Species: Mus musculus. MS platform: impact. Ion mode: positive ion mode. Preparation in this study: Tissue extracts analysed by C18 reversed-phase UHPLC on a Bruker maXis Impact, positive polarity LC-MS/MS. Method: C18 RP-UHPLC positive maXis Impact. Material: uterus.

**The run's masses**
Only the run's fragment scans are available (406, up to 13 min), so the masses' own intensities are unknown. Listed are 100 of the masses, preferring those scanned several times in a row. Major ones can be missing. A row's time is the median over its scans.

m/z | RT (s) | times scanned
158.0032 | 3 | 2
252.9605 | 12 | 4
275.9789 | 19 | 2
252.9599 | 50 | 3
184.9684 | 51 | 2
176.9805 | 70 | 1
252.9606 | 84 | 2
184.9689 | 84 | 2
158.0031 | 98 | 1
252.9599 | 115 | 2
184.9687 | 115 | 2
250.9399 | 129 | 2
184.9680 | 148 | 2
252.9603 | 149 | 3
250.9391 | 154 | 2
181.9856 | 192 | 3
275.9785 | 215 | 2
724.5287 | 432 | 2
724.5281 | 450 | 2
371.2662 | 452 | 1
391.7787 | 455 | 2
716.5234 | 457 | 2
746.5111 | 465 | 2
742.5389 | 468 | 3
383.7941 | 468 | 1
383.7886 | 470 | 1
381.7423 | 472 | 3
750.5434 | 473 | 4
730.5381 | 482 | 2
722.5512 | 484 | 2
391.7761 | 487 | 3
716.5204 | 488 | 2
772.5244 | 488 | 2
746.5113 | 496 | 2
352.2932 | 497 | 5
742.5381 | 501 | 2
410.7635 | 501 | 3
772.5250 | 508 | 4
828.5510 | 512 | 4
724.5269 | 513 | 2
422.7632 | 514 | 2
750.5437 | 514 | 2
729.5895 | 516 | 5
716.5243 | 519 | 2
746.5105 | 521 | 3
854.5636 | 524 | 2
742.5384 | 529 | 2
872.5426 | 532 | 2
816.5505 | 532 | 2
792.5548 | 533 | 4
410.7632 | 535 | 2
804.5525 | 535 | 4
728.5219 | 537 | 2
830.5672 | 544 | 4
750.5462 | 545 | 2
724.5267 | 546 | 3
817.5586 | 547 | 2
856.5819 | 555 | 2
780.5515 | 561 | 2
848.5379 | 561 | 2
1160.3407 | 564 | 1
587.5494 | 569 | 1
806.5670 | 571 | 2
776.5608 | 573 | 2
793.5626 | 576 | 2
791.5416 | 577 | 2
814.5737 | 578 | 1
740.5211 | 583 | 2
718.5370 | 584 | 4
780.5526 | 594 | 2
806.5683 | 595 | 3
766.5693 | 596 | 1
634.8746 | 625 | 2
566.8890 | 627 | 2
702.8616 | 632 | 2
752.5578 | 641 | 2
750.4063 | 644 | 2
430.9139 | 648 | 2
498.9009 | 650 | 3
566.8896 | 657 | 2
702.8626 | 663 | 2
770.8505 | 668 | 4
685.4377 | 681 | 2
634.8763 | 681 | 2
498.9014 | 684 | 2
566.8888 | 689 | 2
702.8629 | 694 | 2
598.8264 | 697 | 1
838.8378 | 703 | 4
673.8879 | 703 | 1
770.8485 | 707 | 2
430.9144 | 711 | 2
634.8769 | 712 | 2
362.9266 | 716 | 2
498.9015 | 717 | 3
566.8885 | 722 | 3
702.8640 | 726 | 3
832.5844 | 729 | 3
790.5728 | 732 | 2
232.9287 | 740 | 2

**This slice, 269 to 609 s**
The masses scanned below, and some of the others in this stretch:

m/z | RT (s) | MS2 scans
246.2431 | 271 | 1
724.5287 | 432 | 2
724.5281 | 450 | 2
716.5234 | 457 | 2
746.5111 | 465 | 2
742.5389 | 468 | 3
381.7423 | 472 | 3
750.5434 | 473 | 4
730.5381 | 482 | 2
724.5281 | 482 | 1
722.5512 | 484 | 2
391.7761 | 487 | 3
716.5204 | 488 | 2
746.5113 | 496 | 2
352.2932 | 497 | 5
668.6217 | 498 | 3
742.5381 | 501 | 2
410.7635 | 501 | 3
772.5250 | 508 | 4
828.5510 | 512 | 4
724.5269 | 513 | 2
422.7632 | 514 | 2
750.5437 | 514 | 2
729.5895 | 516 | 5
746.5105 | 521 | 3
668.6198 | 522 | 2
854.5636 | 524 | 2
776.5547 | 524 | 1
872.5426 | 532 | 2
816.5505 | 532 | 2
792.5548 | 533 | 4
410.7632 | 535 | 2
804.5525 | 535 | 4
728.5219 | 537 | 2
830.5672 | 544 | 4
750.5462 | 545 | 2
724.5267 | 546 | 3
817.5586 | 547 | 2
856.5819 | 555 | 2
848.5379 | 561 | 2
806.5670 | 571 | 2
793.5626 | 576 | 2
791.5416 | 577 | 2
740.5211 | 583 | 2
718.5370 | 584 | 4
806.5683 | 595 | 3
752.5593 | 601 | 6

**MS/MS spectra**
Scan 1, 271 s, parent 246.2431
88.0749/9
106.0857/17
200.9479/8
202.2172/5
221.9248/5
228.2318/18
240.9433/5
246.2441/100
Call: Ion formula C14H32NO2+; adduct and structure open. Confidence 1.00.
Candidates, with the chance of each:
- 2-[decyl(2-hydroxyethyl)amino]ethanol, CCCCCCCCCCN(CCO)CCO as [M+H]+, p=0.16
- Myristic acid, CCCCCCCCCCCCCC(=O)O as [M+NH4]+, p=0.06
- other, p=0.78

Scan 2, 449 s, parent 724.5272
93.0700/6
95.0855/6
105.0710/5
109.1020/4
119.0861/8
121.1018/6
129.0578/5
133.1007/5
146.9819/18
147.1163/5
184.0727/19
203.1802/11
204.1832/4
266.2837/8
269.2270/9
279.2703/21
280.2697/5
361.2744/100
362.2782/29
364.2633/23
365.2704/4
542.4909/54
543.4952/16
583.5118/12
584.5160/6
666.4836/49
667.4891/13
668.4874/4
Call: Ion formula C41H75NO7P+; adduct and structure open. Confidence 0.99. Likely class: Glycerophospholipids.

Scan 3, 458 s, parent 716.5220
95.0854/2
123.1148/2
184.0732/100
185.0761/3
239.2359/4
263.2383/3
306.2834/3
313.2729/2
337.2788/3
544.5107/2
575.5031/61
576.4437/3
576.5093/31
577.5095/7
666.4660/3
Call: Ion formula C39H75NO8P+; adduct and structure open. Confidence 1.00. Likely class: Glycerophospholipids.

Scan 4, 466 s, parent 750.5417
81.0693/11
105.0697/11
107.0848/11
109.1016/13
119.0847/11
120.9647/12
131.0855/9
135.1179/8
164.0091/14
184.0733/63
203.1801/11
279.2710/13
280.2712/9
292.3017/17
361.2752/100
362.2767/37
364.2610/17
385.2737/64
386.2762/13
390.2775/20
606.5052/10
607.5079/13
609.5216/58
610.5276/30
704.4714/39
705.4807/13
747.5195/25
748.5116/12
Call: Ion formula C43H77NO7P+; adduct and structure open. Confidence 0.99.

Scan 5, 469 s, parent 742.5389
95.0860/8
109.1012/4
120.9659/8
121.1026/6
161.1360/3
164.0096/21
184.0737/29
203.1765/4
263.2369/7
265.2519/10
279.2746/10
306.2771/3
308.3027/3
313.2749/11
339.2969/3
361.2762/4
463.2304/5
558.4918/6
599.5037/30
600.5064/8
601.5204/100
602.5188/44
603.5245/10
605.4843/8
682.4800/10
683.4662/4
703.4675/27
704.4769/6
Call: Ion formula C41H77NO8P+; adduct and structure open. Confidence 0.99. Likely class: Glycerophospholipids.

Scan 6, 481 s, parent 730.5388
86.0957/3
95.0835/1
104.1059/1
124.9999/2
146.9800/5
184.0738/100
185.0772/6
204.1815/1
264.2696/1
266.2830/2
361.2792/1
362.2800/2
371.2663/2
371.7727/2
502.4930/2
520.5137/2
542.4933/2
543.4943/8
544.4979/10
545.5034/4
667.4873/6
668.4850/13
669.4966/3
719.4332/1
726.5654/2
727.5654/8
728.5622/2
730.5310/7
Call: C40H77NO8P+; most likely C40H76NO8P as [M+H]+. No structure assigned. Confidence 0.92. Likely class: Glycerophospholipids.

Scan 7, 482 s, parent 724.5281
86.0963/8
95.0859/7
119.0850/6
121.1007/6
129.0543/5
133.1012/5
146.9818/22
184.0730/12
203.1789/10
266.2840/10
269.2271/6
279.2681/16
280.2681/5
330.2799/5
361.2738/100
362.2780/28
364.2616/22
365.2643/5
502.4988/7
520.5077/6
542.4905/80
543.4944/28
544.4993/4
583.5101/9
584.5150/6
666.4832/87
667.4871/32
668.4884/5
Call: Ion formula C41H75NO7P+; adduct and structure open. Confidence 0.99.

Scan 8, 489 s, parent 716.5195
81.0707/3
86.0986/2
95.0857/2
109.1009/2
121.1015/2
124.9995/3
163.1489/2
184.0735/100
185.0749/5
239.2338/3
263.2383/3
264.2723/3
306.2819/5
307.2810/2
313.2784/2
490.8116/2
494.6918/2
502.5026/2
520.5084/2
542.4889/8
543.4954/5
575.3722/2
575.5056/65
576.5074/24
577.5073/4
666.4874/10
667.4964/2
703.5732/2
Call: Ion formula C39H75NO8P+; adduct and structure open. Confidence 1.00. Likely class: Glycerophospholipids.

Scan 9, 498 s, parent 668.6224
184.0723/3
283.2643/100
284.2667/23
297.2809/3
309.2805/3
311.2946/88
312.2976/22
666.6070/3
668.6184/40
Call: Tentative composition C41H82NO5+.

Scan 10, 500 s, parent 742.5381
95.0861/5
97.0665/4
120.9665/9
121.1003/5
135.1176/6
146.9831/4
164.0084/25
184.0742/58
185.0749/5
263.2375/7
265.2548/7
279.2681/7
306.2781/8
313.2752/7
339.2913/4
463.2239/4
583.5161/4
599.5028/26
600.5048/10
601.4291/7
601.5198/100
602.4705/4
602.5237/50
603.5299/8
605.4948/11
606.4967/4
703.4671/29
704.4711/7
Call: Ion formula C41H77NO8P+; adduct and structure open. Confidence 0.99.

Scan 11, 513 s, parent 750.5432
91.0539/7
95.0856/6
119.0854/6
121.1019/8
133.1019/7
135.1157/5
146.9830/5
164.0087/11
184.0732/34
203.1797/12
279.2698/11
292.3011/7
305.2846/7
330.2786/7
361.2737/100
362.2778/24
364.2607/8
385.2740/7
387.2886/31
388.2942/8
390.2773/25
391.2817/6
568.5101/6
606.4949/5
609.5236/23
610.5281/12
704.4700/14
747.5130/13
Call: Ion formula C43H77NO7P+; adduct and structure open. Confidence 1.00.

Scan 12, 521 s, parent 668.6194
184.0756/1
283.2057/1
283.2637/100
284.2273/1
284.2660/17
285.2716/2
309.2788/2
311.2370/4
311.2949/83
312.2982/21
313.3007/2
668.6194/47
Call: Tentative composition C41H82NO5+.

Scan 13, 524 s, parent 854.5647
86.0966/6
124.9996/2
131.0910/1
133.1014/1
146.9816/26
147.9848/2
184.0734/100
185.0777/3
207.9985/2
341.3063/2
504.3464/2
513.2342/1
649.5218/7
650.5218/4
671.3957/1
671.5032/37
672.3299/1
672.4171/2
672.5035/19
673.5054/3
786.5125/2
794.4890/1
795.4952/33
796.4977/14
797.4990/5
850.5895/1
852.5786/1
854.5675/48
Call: Ion formula C48H82NNaO8P+; adduct and structure open. Confidence 0.97.

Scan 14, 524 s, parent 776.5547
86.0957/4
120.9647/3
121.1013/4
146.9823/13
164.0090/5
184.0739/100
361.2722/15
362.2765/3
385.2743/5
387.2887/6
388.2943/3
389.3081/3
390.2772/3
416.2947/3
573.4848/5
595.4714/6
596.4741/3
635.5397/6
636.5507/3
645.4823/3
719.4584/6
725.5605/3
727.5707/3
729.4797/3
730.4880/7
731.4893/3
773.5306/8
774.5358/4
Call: Ion formula C45H79NO7P+; adduct and structure open. Confidence 0.92. Likely class: Glycerophospholipids.

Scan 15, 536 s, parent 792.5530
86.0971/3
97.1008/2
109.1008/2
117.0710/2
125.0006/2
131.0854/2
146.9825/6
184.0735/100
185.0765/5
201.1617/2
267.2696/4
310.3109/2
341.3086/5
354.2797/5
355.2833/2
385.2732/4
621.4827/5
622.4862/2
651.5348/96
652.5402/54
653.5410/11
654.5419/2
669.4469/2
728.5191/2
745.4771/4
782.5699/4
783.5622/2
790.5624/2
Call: Ion formula C45H79NO8P+; adduct and structure open. Confidence 1.00. Likely class: Glycerophospholipids.

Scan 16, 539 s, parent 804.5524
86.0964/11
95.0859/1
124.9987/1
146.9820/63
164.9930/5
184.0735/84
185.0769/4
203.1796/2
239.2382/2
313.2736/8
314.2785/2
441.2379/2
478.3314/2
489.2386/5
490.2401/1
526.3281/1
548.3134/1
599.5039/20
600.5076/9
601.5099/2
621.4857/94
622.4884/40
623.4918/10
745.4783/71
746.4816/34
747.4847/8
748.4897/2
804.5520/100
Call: Ion formula C44H80NNaO8P+; adduct and structure open. Confidence 0.98. Likely class: Glycerophospholipids.

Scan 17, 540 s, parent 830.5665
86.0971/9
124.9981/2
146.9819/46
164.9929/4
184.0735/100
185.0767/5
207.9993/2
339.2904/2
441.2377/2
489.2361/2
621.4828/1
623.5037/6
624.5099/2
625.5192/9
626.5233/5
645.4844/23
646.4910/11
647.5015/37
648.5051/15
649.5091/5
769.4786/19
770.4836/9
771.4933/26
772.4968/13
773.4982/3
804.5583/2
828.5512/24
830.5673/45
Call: Ion formula C46H82NNaO8P+; adduct and structure open. Confidence 0.94. Likely class: Glycerophospholipids.

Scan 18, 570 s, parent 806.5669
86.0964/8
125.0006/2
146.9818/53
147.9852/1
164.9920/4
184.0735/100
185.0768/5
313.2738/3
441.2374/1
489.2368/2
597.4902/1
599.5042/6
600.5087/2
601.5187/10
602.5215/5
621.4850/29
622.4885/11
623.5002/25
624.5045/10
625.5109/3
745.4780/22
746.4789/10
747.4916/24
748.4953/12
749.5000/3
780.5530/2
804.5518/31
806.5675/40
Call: C46H81NO8P+; most likely C46H80NO8P as [M+H]+. No structure assigned. Confidence 0.91. Likely class: Glycerophospholipids.

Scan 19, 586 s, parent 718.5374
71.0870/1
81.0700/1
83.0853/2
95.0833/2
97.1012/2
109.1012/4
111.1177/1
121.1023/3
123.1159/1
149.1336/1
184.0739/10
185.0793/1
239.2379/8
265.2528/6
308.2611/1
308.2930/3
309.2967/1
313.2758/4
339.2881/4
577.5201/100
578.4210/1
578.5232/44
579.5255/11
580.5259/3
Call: Ion formula C39H77NO8P+; adduct and structure open. Confidence 1.00.

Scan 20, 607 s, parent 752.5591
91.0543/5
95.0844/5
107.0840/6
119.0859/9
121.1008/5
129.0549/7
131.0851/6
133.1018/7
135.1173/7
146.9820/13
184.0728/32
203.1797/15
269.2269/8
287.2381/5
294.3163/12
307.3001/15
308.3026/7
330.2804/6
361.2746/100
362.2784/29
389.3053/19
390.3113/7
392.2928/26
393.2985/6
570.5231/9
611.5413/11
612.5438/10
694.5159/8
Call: Ion formula C43H79NO7P+; adduct and structure open. Confidence 1.00. Likely class: Glycerophospholipids.

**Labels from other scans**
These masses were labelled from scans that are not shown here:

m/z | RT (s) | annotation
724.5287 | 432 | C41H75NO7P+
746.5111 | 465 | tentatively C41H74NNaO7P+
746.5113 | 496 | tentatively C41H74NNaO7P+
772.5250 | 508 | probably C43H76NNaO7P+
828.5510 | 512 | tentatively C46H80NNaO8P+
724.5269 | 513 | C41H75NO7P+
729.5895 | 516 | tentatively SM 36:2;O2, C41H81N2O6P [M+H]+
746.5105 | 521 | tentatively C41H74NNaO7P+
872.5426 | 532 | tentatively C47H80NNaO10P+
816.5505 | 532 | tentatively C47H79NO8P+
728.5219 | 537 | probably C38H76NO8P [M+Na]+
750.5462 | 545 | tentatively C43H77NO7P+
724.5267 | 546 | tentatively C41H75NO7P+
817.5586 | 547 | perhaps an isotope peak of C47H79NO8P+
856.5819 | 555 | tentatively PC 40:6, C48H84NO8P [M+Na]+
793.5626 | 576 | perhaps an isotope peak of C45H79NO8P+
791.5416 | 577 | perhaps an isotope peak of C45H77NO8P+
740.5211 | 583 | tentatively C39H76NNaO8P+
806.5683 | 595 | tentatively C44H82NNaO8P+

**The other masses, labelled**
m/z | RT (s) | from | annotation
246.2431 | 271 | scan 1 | C14H32NO2+
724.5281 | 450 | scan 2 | C41H75NO7P+
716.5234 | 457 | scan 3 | C39H75NO8P+
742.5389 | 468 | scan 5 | C41H77NO8P+
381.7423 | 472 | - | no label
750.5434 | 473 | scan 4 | C43H77NO7P+
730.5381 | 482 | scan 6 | probably C40H76NO8P [M+H]+
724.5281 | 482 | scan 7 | C41H75NO7P+
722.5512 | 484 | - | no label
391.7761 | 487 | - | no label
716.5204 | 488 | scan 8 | C39H75NO8P+
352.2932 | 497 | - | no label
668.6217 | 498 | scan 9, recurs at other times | tentatively C41H82NO5+ (perhaps background, or a peak's tail)
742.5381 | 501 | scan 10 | C41H77NO8P+
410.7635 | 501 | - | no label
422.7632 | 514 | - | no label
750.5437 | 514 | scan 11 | C43H77NO7P+
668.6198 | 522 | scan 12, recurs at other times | tentatively C41H82NO5+ (perhaps background, or a peak's tail)
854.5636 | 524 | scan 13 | C48H82NNaO8P+
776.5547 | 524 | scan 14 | C45H79NO7P+
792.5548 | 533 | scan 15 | C45H79NO8P+
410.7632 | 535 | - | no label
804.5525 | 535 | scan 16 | C44H80NNaO8P+
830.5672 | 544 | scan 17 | C46H82NNaO8P+
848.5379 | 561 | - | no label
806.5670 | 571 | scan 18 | probably C46H80NO8P [M+H]+
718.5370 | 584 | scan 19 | C39H77NO8P+
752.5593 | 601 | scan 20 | C43H79NO7P+